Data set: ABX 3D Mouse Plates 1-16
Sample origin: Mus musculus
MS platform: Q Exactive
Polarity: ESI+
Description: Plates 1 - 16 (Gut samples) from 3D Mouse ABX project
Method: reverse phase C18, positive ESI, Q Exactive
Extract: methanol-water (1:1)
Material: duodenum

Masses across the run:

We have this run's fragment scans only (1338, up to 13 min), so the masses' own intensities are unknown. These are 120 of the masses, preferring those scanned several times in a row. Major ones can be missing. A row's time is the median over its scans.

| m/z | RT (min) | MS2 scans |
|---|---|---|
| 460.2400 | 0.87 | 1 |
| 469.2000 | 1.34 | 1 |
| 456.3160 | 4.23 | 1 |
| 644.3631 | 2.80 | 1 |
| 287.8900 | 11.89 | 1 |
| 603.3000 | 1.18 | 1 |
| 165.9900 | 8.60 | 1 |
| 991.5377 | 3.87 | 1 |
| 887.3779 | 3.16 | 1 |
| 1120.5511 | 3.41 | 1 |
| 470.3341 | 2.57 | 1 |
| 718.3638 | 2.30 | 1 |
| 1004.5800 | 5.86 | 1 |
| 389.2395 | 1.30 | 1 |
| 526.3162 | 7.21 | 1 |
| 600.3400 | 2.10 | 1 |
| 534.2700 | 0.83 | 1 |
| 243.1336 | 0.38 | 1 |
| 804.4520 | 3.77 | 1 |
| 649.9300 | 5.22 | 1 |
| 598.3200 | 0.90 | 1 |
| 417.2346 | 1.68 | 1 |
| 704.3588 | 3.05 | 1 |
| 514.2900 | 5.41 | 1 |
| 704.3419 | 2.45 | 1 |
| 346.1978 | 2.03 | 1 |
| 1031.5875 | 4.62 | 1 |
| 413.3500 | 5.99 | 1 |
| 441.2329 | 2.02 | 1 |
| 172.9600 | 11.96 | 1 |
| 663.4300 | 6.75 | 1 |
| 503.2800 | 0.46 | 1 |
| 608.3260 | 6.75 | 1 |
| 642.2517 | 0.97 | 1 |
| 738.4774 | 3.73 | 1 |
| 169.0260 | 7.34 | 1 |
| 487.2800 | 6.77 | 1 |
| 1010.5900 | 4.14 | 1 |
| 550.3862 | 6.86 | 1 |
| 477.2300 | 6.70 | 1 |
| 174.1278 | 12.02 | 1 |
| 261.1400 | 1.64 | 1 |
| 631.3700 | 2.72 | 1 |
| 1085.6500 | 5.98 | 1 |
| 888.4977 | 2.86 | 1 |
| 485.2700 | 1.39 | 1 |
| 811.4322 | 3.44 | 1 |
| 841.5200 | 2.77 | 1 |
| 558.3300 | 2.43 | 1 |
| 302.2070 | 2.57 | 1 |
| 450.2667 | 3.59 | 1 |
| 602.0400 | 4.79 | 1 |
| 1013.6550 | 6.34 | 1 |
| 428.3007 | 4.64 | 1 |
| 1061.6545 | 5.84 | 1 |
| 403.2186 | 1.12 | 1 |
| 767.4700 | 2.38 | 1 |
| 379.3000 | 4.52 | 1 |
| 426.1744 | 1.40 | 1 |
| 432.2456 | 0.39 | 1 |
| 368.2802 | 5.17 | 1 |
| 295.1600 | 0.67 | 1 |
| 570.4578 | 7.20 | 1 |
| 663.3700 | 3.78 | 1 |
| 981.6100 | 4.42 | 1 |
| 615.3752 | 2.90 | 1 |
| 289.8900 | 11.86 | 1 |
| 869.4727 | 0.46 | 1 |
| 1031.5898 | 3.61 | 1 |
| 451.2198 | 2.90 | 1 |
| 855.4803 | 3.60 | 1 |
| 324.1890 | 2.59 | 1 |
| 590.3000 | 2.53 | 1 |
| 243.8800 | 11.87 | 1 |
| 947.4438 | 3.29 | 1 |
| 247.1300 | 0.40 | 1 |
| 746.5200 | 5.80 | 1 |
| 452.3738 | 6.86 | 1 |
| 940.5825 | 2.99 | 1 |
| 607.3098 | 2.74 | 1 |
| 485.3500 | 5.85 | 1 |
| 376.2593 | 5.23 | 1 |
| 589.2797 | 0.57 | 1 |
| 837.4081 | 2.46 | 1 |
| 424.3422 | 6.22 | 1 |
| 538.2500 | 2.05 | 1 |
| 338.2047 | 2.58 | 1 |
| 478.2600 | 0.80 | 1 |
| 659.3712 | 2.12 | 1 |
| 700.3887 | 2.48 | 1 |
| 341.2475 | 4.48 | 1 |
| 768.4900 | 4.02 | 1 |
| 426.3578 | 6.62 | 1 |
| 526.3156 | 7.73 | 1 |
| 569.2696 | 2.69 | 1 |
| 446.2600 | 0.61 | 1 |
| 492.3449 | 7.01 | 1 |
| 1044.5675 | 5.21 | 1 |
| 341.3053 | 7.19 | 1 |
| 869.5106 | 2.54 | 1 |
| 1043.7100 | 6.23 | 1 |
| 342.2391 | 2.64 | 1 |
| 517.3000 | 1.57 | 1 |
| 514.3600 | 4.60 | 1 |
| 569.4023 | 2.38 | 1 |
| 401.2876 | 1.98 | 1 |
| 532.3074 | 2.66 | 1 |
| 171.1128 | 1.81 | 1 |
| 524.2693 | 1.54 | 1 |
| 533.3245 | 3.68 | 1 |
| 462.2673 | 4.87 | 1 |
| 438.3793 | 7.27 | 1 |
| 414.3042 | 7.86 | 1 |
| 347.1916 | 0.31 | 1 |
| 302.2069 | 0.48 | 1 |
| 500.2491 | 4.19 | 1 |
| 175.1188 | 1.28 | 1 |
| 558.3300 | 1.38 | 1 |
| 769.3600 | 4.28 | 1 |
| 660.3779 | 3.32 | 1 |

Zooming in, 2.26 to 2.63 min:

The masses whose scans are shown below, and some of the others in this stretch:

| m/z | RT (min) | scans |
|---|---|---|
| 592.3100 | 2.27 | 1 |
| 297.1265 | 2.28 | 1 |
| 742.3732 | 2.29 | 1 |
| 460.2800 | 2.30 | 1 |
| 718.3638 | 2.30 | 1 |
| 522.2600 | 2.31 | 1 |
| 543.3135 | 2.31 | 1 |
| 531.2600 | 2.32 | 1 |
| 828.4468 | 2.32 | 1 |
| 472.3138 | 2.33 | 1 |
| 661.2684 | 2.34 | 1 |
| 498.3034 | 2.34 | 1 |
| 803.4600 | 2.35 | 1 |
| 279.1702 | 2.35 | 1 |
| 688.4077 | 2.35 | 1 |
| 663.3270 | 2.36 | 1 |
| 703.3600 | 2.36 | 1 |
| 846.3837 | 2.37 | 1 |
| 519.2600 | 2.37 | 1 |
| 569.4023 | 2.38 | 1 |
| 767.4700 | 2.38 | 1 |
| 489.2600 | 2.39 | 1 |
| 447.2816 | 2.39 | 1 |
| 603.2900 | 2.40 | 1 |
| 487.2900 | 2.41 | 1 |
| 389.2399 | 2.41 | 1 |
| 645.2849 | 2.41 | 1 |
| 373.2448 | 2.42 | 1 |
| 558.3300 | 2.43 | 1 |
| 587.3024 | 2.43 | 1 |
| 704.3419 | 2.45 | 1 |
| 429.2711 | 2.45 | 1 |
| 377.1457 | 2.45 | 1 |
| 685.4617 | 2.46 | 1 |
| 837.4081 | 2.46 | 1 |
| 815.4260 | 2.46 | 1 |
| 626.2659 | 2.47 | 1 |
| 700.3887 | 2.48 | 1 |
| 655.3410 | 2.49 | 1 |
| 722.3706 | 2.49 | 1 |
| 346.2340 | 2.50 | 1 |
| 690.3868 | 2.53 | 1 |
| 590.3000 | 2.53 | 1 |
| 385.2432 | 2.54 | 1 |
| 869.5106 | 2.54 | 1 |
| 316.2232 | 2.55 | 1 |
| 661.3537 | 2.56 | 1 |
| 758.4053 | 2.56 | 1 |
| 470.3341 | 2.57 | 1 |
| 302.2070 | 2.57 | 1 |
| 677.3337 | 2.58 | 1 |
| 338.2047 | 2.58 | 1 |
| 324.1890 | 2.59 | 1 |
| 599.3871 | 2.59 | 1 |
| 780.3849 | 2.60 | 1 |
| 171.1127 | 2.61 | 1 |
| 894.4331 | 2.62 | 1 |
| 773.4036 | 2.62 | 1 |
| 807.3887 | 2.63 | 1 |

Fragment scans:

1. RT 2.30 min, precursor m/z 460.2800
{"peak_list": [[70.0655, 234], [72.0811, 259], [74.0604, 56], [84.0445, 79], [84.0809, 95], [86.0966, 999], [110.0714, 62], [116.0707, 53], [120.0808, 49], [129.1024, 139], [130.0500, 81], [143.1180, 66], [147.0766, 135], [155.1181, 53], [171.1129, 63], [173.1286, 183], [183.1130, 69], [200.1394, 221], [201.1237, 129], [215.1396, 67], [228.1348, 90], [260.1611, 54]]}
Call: Formula candidates: C25H38N3O5+, score 0.55. Top candidate: [M+H]+ of C25H37N3O5. Under C25H38N3O5+: peaks explained: 260.1611 C11H22N3O4+, 228.1348 C10H18N3O3+, 215.1396 C10H19N2O3+, 201.1237 C9H17N2O3+, 200.1394 C9H18N3O2+, 183.1130 C9H15N2O2+, 173.1286 C8H17N2O2+, 171.1129 C8H15N2O2+, 155.1181 C8H15N2O+, 147.0766 C5H11N2O3+, 143.1180 C7H15N2O+, 130.0500 C5H8NO3+, 120.0808 C8H10N+, 116.0707 C5H10NO2+, 110.0714 C5H8N3+, 86.0966 C5H12N+, 84.0809 C5H10N+, 84.0445 C4H6NO+, 74.0604 C3H8NO+, 72.0811 C4H10N+, 70.0655 C4H8N+.

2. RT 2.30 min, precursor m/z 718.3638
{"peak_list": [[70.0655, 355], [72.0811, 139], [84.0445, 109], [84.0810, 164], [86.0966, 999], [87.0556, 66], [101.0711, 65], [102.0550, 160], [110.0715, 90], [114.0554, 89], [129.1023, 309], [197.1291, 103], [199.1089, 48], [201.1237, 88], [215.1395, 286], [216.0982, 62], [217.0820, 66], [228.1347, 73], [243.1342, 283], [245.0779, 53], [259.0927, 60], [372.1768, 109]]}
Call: Ion formula probably C30H52N7O13+. (p = 0.65).
Assigned peaks:
- 70.0655: C4H8N+
- 72.0811: C4H10N+
- 84.0445: C4H6NO+
- 84.0810: C5H10N+
- 86.0966: C5H12N+
- 87.0556: C3H7N2O+
- 101.0711: C4H9N2O+
- 102.0550: C4H8NO2+
- 110.0715: C5H8N3+
- 114.0554: C5H8NO2+
- 197.1291: C10H17N2O2+
- 201.1237: C9H17N2O3+
- 215.1395: C10H19N2O3+
- 216.0982: C8H14N3O4+
- 217.0820: C8H13N2O5+
- 228.1347: C10H18N3O3+
- 243.1342: C11H19N2O4+
- 259.0927: C10H15N2O6+

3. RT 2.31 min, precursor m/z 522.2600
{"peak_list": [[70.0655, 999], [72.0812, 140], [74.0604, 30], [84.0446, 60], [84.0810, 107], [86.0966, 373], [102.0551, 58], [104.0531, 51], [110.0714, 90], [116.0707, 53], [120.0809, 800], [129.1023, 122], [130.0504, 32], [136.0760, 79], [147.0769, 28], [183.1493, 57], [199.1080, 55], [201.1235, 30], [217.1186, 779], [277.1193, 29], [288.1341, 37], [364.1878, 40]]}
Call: Small ions: 136.0760 C8H10NO+, 120.0809 C8H10N+, 116.0707 C5H10NO2+, 110.0714 C5H8N3+, 102.0551 C4H8NO2+, 86.0966 C5H12N+, 84.0810 C5H10N+, 84.0446 C4H6NO+, 72.0812 C4H10N+, 70.0655 C4H8N+. Formula candidates: C29H36N3O6+, score 0.31.

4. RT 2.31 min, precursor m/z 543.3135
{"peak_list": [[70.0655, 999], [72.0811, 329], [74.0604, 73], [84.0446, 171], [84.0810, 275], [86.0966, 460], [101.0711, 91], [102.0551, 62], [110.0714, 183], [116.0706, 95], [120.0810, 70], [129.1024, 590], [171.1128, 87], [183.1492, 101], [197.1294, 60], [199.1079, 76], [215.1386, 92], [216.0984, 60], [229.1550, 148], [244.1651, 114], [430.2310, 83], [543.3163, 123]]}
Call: Likely formula C24H42N6O8 ([M+H]+, ion C24H43N6O8+). (p = 0.81).
Assigned peaks:
- 70.0655: C4H8N+
- 72.0811: C4H10N+
- 74.0604: C3H8NO+
- 84.0446: C4H6NO+
- 84.0810: C5H10N+
- 86.0966: C5H12N+
- 101.0711: C4H9N2O+
- 102.0551: C4H8NO2+
- 110.0714: C5H8N3+
- 116.0706: C5H10NO2+
- 120.0810: C8H10N+
- 171.1128: C8H15N2O2+
- 183.1492: C10H19N2O+
- 197.1294: C10H17N2O2+
- 199.1079: C9H15N2O3+
- 215.1386: C10H19N2O3+
- 216.0984: C8H14N3O4+
- 229.1550: C11H21N2O3+
- 244.1651: C11H22N3O3+
- 430.2310: C18H32N5O7+
- 543.3163: C24H43N6O8+ precursor

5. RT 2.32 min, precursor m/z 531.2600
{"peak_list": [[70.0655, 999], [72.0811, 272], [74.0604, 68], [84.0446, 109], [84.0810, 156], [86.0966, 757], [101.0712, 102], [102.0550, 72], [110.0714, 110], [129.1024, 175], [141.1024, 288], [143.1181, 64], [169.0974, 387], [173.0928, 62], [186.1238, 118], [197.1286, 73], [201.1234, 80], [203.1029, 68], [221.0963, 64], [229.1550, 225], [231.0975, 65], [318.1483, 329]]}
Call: Ion formula probably C22H39N6O7S+. (p = 0.70).
Assigned peaks:
- 70.0655: C4H8N+
- 72.0811: C4H10N+
- 74.0604: C3H8NO+
- 84.0446: C4H6NO+
- 84.0810: C5H10N+
- 86.0966: C5H12N+
- 101.0712: C4H9N2O+
- 102.0550: C4H8NO2+
- 110.0714: C5H8N3+
- 141.1024: C7H13N2O+
- 143.1181: C7H15N2O+
- 169.0974: C8H13N2O2+
- 173.0928: C7H13N2O3+
- 186.1238: C8H16N3O2+
- 197.1286: C10H17N2O2+
- 201.1234: C9H17N2O3+
- 203.1029: C8H15N2O4+
- 229.1550: C11H21N2O3+
- 231.0975: C9H15N2O5+
Candidates for C22H38N6O7S [M+H]+, with the chance of each:
- 17% CSCCC(NC(=O)C(C)NC(=O)C1CCCN1C(=O)C(NC(=O)C(N)CC(N)=O)C(C)C)C(=O)O (in silico)
- 83% other

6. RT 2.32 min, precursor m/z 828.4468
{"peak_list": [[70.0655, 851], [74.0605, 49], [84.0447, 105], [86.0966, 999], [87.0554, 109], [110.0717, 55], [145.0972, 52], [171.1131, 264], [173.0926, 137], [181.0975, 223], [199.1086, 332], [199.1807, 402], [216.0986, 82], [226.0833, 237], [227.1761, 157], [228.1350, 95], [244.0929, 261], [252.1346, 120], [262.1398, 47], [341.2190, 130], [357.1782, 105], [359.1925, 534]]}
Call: Likely formula C36H61N9O13 ([M+H]+, ion C36H62N9O13+). (p = 0.71). Likely class: Polypeptides.
Assigned peaks:
- 70.0655: C4H8N+
- 74.0605: C3H8NO+
- 84.0447: C4H6NO+
- 86.0966: C5H12N+
- 87.0554: C3H7N2O+
- 110.0717: C5H8N3+
- 145.0972: C6H13N2O2+
- 171.1131: C8H15N2O2+
- 173.0926: C7H13N2O3+
- 181.0975: C9H13N2O2+
- 199.1086: C9H15N2O3+
- 199.1807: C11H23N2O+
- 227.1761: C12H23N2O2+
- 228.1350: C10H18N3O3+
- 244.0929: C9H14N3O5+
- 252.1346: C12H18N3O3+
- 262.1398: C10H20N3O5+

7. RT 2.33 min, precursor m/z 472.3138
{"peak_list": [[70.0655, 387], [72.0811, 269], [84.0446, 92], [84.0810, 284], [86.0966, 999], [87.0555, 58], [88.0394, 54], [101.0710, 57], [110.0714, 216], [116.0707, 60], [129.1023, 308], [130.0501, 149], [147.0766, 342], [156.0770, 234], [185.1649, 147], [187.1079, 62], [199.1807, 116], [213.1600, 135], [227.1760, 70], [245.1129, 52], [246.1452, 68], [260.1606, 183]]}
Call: Likely formula C22H41N5O6 ([M+H]+, ion C22H42N5O6+). A better scan would help confirm this. (p = 0.90).
Assigned peaks:
- 70.0655: C4H8N+
- 72.0811: C4H10N+
- 84.0446: C4H6NO+
- 84.0810: C5H10N+
- 86.0966: C5H12N+
- 87.0555: C3H7N2O+
- 88.0394: C3H6NO2+
- 101.0710: C4H9N2O+
- 110.0714: C5H8N3+
- 116.0707: C5H10NO2+
- 130.0501: C5H8NO3+
- 147.0766: C5H11N2O3+
- 156.0770: C6H10N3O2+
- 185.1649: C10H21N2O+
- 187.1079: C8H15N2O3+
- 199.1807: C11H23N2O+
- 213.1600: C11H21N2O2+
- 227.1760: C12H23N2O2+
- 245.1129: C10H17N2O5+
- 246.1452: C10H20N3O4+
- 260.1606: C11H22N3O4+

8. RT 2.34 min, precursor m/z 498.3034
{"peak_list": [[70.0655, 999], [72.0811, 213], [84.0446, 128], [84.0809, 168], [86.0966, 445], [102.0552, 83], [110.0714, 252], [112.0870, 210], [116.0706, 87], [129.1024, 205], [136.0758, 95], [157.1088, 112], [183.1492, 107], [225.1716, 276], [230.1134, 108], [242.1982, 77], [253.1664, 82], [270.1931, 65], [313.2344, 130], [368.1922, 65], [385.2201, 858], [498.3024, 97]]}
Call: Small ions: 157.1088 C6H13N4O+, 136.0758 C8H10NO+, 116.0706 C5H10NO2+, 112.0870 C5H10N3+, 110.0714 C5H8N3+, 102.0552 C4H8NO2+, 86.0966 C5H12N+, 84.0809 C5H10N+, 84.0446 C4H6NO+, 72.0811 C4H10N+, 70.0655 C4H8N+.

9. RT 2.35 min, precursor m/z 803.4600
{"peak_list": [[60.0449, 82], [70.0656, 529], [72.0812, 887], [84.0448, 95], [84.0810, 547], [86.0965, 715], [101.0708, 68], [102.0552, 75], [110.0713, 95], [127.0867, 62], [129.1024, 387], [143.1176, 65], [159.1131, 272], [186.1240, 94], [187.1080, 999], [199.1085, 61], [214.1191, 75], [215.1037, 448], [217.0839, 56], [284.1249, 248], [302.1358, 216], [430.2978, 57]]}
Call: Ion formula probably C34H63N10O12+. This ion alone may not settle the call. (p = 0.73).
Assigned peaks:
- 60.0449: C2H6NO+
- 70.0656: C4H8N+
- 72.0812: C4H10N+
- 84.0448: C4H6NO+
- 84.0810: C5H10N+
- 86.0965: C5H12N+
- 101.0708: C4H9N2O+
- 102.0552: C4H8NO2+
- 110.0713: C5H8N3+
- 127.0867: C6H11N2O+
- 143.1176: C7H15N2O+
- 159.1131: C7H15N2O2+
- 186.1240: C8H16N3O2+
- 187.1080: C8H15N2O3+
- 199.1085: C9H15N2O3+
- 214.1191: C9H16N3O3+
- 217.0839: C9H9N6O+

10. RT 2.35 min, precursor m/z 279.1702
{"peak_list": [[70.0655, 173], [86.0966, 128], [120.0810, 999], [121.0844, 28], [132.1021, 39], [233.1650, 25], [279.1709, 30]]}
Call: [M+H]+ of C15H22N2O3; a weak lead is H-Leu-Phe-OH, CC(C)CC(N)C(=O)NC(Cc1ccccc1)C(=O)O or something close to it. (p = 0.68). Likely class: Carboxylic acids and derivatives.
Assigned peaks:
- 70.0655: C4H8N+
- 86.0966: C5H12N+
- 120.0810: C8H10N+
- 279.1709: C15H23N2O3+ precursor
Candidates for C15H22N2O3 [M+H]+, with the chance of each:
- 31% H-Leu-Phe-OH, CC(C)CC(N)C(=O)NC(Cc1ccccc1)C(=O)O
- 11% Phenylalanylisoleucine, CCC(C)C(NC(=O)C(N)Cc1ccccc1)C(=O)O
- 8% H-Ile-Phe, CCC(C)C(N)C(=O)NC(Cc1ccccc1)C(=O)O
- 3% H-Phe-Leu-OH, CC(C)CC(NC(=O)C(N)Cc1ccccc1)C(=O)O
- 47% other

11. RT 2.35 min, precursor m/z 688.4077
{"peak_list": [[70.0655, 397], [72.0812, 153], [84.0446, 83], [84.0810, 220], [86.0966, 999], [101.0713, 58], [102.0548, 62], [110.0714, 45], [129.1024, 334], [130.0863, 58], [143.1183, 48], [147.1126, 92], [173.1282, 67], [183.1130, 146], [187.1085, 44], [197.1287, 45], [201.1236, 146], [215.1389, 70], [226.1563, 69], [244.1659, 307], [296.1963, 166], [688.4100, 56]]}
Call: Ion formula probably C31H58N7O8S+. (p = 0.71).
Assigned peaks:
- 70.0655: C4H8N+
- 72.0812: C4H10N+
- 84.0446: C4H6NO+
- 84.0810: C5H10N+
- 86.0966: C5H12N+
- 101.0713: C4H9N2O+
- 102.0548: C4H8NO2+
- 110.0714: C5H8N3+
- 130.0863: C6H12NO2+
- 143.1183: C7H15N2O+
- 147.1126: C6H15N2O2+
- 173.1282: C8H17N2O2+
- 183.1130: C9H15N2O2+
- 187.1085: C8H15N2O3+
- 197.1287: C10H17N2O2+
- 201.1236: C9H17N2O3+
- 215.1389: C10H19N2O3+
- 244.1659: C11H22N3O3+
- 296.1963: C15H26N3O3+
- 688.4100: C31H58N7O8S+ precursor
Candidates for C31H57N7O8S [M+H]+, with the chance of each:
- 21% CCC(C)C(NC(=O)C(NC(=O)C(N)C(C)C)C(C)O)C(=O)NC(CCSC)C(=O)N1CCCC1C(=O)NC(CCCCN)C(=O)O
- 79% other

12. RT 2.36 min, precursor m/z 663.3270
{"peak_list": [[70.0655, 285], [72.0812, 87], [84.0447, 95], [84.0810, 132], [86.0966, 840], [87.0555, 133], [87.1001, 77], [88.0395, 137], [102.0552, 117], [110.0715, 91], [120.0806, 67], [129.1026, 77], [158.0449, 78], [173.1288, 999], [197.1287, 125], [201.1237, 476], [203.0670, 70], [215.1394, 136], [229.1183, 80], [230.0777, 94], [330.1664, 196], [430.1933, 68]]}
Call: Small ions: 173.1288 C8H17N2O2+, 158.0449 C6H8NO4+, 120.0806 C8H10N+, 110.0715 C5H8N3+, 102.0552 C4H8NO2+, 88.0395 C3H6NO2+, 87.0555 C3H7N2O+, 86.0966 C5H12N+, 84.0810 C5H10N+, 84.0447 C4H6NO+, 72.0812 C4H10N+, 70.0655 C4H8N+. Formula candidates: C37H47N2O9+, score 0.16.

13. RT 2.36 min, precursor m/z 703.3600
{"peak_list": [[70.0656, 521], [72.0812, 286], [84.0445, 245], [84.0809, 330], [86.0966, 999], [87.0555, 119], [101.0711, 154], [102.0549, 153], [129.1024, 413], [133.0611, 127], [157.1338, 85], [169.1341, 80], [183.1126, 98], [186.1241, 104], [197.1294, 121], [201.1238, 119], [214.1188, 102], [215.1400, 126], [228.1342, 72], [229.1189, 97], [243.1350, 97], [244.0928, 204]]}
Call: Small ions: 169.1341 C9H17N2O+, 157.1338 C8H17N2O+, 102.0549 C4H8NO2+, 101.0711 C4H9N2O+, 87.0555 C3H7N2O+, 86.0966 C5H12N+, 84.0809 C5H10N+, 84.0445 C4H6NO+, 72.0812 C4H10N+, 70.0656 C4H8N+.

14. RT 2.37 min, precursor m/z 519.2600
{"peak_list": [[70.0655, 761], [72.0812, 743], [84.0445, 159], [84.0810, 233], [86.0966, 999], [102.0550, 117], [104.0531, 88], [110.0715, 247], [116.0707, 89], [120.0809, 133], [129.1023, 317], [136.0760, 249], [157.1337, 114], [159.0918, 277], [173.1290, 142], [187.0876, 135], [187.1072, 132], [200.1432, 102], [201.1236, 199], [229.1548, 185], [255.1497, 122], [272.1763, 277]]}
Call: Ion formula probably C21H39N6O7S+. This ion alone may not settle the call. (p = 0.83).
Assigned peaks:
- 70.0655: C4H8N+
- 72.0812: C4H10N+
- 84.0445: C4H6NO+
- 84.0810: C5H10N+
- 86.0966: C5H12N+
- 102.0550: C4H8NO2+
- 104.0531: C4H10NS+
- 110.0715: C5H8N3+
- 116.0707: C5H10NO2+
- 120.0809: C8H10N+
- 136.0760: C8H10NO+
- 157.1337: C8H17N2O+
- 159.0918: C10H11N2+
- 173.1290: C8H17N2O2+
- 187.0876: C11H11N2O+
- 187.1072: C8H15N2O3+
- 200.1432: C14H18N+
- 201.1236: C9H17N2O3+
- 229.1548: C11H21N2O3+
- 272.1763: C16H22N3O+

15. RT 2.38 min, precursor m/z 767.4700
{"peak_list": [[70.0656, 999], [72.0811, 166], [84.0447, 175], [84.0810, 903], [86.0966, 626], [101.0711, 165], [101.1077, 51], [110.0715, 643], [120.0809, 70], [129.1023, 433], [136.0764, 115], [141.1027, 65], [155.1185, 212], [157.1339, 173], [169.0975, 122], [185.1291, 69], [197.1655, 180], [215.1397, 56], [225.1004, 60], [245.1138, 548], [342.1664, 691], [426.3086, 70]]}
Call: Likely formula C36H62N8O10 ([M+H]+, ion C36H63N8O10+). (p = 0.76).
Assigned peaks:
- 70.0656: C4H8N+
- 72.0811: C4H10N+
- 84.0447: C4H6NO+
- 84.0810: C5H10N+
- 86.0966: C5H12N+
- 101.0711: C4H9N2O+
- 101.1077: C5H13N2+
- 110.0715: C5H8N3+
- 120.0809: C8H10N+
- 136.0764: C8H10NO+
- 141.1027: C7H13N2O+
- 155.1185: C8H15N2O+
- 157.1339: C8H17N2O+
- 169.0975: C8H13N2O2+
- 185.1291: C9H17N2O2+
- 197.1655: C11H21N2O+
- 215.1397: C10H19N2O3+
- 426.3086: C21H40N5O4+

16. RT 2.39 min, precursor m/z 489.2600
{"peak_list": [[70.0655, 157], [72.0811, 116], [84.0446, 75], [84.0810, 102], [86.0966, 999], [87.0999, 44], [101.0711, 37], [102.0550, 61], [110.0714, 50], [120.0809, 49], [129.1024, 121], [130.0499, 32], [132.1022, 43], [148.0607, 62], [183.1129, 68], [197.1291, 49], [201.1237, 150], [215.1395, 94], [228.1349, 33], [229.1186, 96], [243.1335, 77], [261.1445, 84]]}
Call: Small ions: 148.0607 C5H10NO4+, 110.0714 C5H8N3+, 102.0550 C4H8NO2+, 86.0966 C5H12N+, 84.0810 C5H10N+, 84.0446 C4H6NO+, 72.0811 C4H10N+, 70.0655 C4H8N+. Formula candidates: C26H37N2O7+, score 0.27.

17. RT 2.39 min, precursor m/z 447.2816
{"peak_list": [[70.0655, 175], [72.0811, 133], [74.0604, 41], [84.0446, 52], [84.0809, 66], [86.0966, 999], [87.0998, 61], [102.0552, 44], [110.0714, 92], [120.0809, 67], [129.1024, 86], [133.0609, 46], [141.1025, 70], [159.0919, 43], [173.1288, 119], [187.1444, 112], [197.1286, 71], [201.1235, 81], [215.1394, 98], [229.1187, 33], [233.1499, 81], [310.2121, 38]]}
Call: Likely formula C20H38N4O7 ([M+H]+, ion C20H39N4O7+). (p = 0.85).
Assigned peaks:
- 70.0655: C4H8N+
- 72.0811: C4H10N+
- 74.0604: C3H8NO+
- 84.0446: C4H6NO+
- 84.0809: C5H10N+
- 86.0966: C5H12N+
- 102.0552: C4H8NO2+
- 110.0714: C5H8N3+
- 120.0809: C8H10N+
- 133.0609: C4H9N2O3+
- 141.1025: C7H13N2O+
- 159.0919: C10H11N2+
- 173.1288: C8H17N2O2+
- 187.1444: C9H19N2O2+
- 197.1286: C10H17N2O2+
- 201.1235: C9H17N2O3+
- 215.1394: C10H19N2O3+
- 233.1499: C10H21N2O4+

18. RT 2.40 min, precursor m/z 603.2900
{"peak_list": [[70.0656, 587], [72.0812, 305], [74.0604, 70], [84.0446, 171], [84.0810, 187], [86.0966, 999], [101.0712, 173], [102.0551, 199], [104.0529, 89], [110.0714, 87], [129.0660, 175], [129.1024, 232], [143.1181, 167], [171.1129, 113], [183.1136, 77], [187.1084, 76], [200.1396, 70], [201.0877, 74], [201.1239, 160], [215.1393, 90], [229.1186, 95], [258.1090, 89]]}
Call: Small ions: 171.1129 C8H15N2O2+, 143.1181 C7H15N2O+, 129.0660 C5H9N2O2+, 110.0714 C5H8N3+, 102.0551 C4H8NO2+, 101.0712 C4H9N2O+, 86.0966 C5H12N+, 84.0810 C5H10N+, 84.0446 C4H6NO+, 74.0604 C3H8NO+, 72.0812 C4H10N+, 70.0656 C4H8N+. Formula candidates: C31H43N2O10+, score 0.11.

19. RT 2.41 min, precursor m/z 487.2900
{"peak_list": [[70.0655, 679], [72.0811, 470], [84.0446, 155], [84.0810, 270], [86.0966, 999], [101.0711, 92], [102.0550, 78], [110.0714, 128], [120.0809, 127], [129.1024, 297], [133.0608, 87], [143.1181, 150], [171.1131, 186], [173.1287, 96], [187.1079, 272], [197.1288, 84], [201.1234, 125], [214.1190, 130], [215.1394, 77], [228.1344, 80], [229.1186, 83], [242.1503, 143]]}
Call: Small ions: 173.1287 C8H17N2O2+, 171.1131 C8H15N2O2+, 143.1181 C7H15N2O+, 120.0809 C8H10N+, 110.0714 C5H8N3+, 102.0550 C4H8NO2+, 101.0711 C4H9N2O+, 86.0966 C5H12N+, 84.0810 C5H10N+, 84.0446 C4H6NO+, 72.0811 C4H10N+, 70.0655 C4H8N+.

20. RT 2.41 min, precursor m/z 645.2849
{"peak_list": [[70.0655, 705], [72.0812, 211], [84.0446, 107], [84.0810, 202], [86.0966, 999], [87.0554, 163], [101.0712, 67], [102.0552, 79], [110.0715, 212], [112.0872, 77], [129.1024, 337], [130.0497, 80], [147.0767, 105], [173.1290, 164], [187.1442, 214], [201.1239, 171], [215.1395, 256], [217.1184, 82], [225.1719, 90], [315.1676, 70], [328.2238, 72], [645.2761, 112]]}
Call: Likely formula C28H42N6O10 ([M+Na]+, ion C28H42N6NaO10+). (p = 0.86). Likely class: Polypeptides. This ion alone may not settle the call.
Assigned peaks:
- 70.0655: C4H8N+
- 72.0812: C4H10N+
- 84.0446: C4H6NO+
- 84.0810: C5H10N+
- 86.0966: C5H12N+
- 87.0554: C3H7N2O+
- 101.0712: C4H9N2O+
- 102.0552: C4H8NO2+
- 110.0715: C5H8N3+
- 112.0872: C5H10N3+
- 130.0497: C5H8NO3+
- 147.0767: C5H11N2O3+
- 173.1290: C8H17N2O2+
- 187.1442: C9H19N2O2+
- 201.1239: C9H17N2O3+
- 215.1395: C10H19N2O3+
- 217.1184: C9H17N2O4+
- 225.1719: C11H21N4O+

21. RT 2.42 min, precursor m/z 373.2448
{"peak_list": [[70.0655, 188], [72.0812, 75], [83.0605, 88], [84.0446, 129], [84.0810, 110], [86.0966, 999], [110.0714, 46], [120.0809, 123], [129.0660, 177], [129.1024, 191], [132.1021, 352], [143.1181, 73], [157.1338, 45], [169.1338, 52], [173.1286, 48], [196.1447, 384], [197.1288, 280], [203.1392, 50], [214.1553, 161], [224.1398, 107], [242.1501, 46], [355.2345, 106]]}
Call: Likely formula C17H32N4O5 ([M+H]+, ion C17H33N4O5+). (p = 0.98).
Assigned peaks:
- 70.0655: C4H8N+
- 72.0812: C4H10N+
- 83.0605: C4H7N2+
- 84.0446: C4H6NO+
- 84.0810: C5H10N+
- 86.0966: C5H12N+
- 110.0714: C5H8N3+
- 120.0809: C8H10N+
- 129.0660: C5H9N2O2+
- 132.1021: C6H14NO2+
- 143.1181: C7H15N2O+
- 157.1338: C8H17N2O+
- 169.1338: C9H17N2O+
- 173.1286: C8H17N2O2+
- 196.1447: C10H18N3O+
- 197.1288: C10H17N2O2+
- 203.1392: C9H19N2O3+
- 214.1553: C10H20N3O2+
- 224.1398: C11H18N3O2+
- 242.1501: C11H20N3O3+
- 355.2345: C17H31N4O4+
Candidates for C17H32N4O5 [M+H]+, with the chance of each:
- 8% Gln-Ile-Leu, CCC(C)C(NC(=O)C(N)CCC(N)=O)C(=O)NC(CC(C)C)C(=O)O
- 5% Gln-Leu-Ile, CCC(C)C(NC(=O)C(CC(C)C)NC(=O)C(N)CCC(N)=O)C(=O)O
- 5% Gln-Leu-Leu, CC(C)CC(NC(=O)C(CC(C)C)NC(=O)C(N)CCC(N)=O)C(=O)O
- 82% other

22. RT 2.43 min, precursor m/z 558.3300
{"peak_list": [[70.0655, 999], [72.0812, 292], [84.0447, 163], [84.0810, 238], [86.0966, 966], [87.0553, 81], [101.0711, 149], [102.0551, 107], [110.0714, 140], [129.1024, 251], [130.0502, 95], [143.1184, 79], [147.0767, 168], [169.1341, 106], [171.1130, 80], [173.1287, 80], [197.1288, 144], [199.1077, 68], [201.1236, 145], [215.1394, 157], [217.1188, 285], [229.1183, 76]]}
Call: Small ions: 173.1287 C8H17N2O2+, 171.1130 C8H15N2O2+, 169.1341 C9H17N2O+, 147.0767 C5H11N2O3+, 143.1184 C7H15N2O+, 130.0502 C5H8NO3+, 110.0714 C5H8N3+, 102.0551 C4H8NO2+, 101.0711 C4H9N2O+, 87.0553 C3H7N2O+, 86.0966 C5H12N+, 84.0810 C5H10N+, 84.0447 C4H6NO+, 72.0812 C4H10N+, 70.0655 C4H8N+.

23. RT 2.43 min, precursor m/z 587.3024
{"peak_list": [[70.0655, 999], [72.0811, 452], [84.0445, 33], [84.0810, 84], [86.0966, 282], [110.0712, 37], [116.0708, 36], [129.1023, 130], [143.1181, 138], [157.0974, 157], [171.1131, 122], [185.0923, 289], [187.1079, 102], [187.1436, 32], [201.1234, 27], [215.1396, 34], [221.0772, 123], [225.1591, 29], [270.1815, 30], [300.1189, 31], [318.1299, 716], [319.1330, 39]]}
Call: Likely formula C25H42N6O10 ([M+H]+, ion C25H43N6O10+). A better scan would help confirm this. (p = 0.86).
Assigned peaks:
- 70.0655: C4H8N+
- 72.0811: C4H10N+
- 84.0810: C5H10N+
- 86.0966: C5H12N+
- 143.1181: C7H15N2O+
- 157.0974: C7H13N2O2+
- 171.1131: C8H15N2O2+
- 185.0923: C8H13N2O3+
- 187.1079: C8H15N2O3+
- 221.0772: C7H13N2O6+
- 318.1299: C12H20N3O7+

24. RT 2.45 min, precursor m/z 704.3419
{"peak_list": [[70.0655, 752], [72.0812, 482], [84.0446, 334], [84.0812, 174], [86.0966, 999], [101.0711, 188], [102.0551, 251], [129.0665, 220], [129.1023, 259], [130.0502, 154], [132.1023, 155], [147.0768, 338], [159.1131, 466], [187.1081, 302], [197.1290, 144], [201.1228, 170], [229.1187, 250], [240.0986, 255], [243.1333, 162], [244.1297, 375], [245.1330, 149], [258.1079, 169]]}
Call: Small ions: 159.1131 C7H15N2O2+, 147.0768 C5H11N2O3+, 132.1023 C6H14NO2+, 130.0502 C5H8NO3+, 129.0665 C5H9N2O2+, 102.0551 C4H8NO2+, 101.0711 C4H9N2O+, 86.0966 C5H12N+, 84.0812 C5H10N+, 84.0446 C4H6NO+, 72.0812 C4H10N+, 70.0655 C4H8N+. Formula candidates: C32H54N3O12S+, score 0.13.

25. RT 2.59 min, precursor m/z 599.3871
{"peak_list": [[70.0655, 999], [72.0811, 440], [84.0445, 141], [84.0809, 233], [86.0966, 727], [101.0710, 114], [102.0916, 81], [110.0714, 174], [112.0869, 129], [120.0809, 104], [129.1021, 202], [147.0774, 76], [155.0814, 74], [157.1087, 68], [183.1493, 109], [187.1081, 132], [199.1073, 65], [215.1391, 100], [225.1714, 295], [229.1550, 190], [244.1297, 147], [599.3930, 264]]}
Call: The ion is C27H51N8O7+. (p = 0.93).
Assigned peaks:
- 70.0655: C4H8N+
- 72.0811: C4H10N+
- 84.0445: C4H6NO+
- 84.0809: C5H10N+
- 86.0966: C5H12N+
- 101.0710: C4H9N2O+
- 102.0916: C5H12NO+
- 110.0714: C5H8N3+
- 112.0869: C5H10N3+
- 120.0809: C8H10N+
- 147.0774: C5H11N2O3+
- 155.0814: C7H11N2O2+
- 157.1087: C6H13N4O+
- 183.1493: C10H19N2O+
- 187.1081: C8H15N2O3+
- 199.1073: C9H15N2O3+
- 215.1391: C10H19N2O3+
- 225.1714: C11H21N4O+
- 229.1550: C11H21N2O3+
- 599.3930: C27H51N8O7+ precursor

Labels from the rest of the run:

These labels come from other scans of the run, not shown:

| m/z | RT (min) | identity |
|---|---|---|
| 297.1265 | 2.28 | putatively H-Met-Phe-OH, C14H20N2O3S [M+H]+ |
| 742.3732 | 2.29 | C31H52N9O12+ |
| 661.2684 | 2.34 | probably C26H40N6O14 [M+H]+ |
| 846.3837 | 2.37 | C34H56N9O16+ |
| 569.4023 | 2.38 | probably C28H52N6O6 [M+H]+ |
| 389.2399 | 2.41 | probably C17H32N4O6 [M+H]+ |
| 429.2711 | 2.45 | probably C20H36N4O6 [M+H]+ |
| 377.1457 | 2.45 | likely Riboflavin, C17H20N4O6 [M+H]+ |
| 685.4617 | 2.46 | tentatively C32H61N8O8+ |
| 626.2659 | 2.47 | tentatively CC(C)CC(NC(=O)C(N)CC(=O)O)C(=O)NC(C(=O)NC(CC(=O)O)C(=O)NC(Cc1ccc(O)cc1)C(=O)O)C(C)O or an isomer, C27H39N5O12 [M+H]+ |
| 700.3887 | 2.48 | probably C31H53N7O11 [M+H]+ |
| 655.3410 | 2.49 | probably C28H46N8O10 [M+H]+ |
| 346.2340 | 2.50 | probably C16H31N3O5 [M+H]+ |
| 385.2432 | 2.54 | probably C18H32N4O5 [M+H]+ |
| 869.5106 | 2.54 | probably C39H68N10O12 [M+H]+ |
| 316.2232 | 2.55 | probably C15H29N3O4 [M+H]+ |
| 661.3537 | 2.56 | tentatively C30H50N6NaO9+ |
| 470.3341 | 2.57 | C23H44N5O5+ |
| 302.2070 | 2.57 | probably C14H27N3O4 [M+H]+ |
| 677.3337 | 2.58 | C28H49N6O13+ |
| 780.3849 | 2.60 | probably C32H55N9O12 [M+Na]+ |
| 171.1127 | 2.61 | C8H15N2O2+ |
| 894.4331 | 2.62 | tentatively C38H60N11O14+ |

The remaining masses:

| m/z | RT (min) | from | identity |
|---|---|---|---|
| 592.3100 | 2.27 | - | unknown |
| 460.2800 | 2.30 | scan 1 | unknown |
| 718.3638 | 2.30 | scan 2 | tentatively C30H52N7O13+ |
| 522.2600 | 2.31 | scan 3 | unknown |
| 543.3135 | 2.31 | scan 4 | probably C24H42N6O8 [M+H]+ |
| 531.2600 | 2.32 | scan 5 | tentatively C22H39N6O7S+ |
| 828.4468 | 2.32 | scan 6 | probably C36H61N9O13 [M+H]+ |
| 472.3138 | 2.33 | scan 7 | probably C22H41N5O6 [M+H]+ |
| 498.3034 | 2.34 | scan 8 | unknown |
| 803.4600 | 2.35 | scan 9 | tentatively C34H63N10O12+ |
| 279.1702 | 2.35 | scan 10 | tentatively H-Leu-Phe-OH or an isomer, C15H22N2O3 [M+H]+ |
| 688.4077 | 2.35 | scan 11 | tentatively C31H58N7O8S+ |
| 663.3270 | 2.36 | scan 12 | unknown |
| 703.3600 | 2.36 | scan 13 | unknown |
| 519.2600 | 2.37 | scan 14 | tentatively C21H39N6O7S+ |
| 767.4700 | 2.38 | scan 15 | probably C36H62N8O10 [M+H]+ |
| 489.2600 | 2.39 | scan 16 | unknown |
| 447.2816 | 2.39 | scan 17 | probably C20H38N4O7 [M+H]+ |
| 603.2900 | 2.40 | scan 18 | unknown |
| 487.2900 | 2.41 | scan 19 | unknown |
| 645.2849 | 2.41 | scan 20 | probably C28H42N6O10 [M+Na]+ |
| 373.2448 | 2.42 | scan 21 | probably C17H32N4O5 [M+H]+ |
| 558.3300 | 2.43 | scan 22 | unknown |
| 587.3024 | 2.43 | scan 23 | probably C25H42N6O10 [M+H]+ |
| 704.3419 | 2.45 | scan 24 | unknown |
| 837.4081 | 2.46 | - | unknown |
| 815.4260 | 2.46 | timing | probably [2M+K]+ of the molecule that gives 389.2399 (C17H32N4O6) |
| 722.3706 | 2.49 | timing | probably [M+Na]+ of the molecule that gives 700.3887 (C31H53N7O11) |
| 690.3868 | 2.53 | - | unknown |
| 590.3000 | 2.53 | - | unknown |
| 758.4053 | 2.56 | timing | probably [M+H]+ of the molecule that gives 780.3849 (C32H55N9O12) |
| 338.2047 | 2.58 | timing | probably [M+Na]+ of the molecule that gives 316.2232 (C15H29N3O4) |
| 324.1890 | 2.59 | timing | probably [M+Na]+ of the molecule that gives 302.2070 (C14H27N3O4) |
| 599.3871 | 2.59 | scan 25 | C27H51N8O7+ |
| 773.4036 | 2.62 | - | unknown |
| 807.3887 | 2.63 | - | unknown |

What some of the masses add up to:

- At 2.41 min, 2 masses probably come from one molecule, C17H32N4O6: 389.2399 [M+H]+ and 815.4260 [2M+K]+.
- At 2.48 min, 2 masses probably come from one molecule, C31H53N7O11: 700.3887 [M+H]+ and 722.3706 [M+Na]+.
- At 2.55 min, 2 masses probably come from one molecule, C15H29N3O4: 316.2232 [M+H]+ and 338.2047 [M+Na]+.
- At 2.57 min, 2 masses probably come from one molecule, C14H27N3O4: 302.2070 [M+H]+ and 324.1890 [M+Na]+.
- At 2.60 min, 2 masses probably come from one molecule, C32H55N9O12: 780.3849 [M+Na]+ and 758.4053 [M+H]+.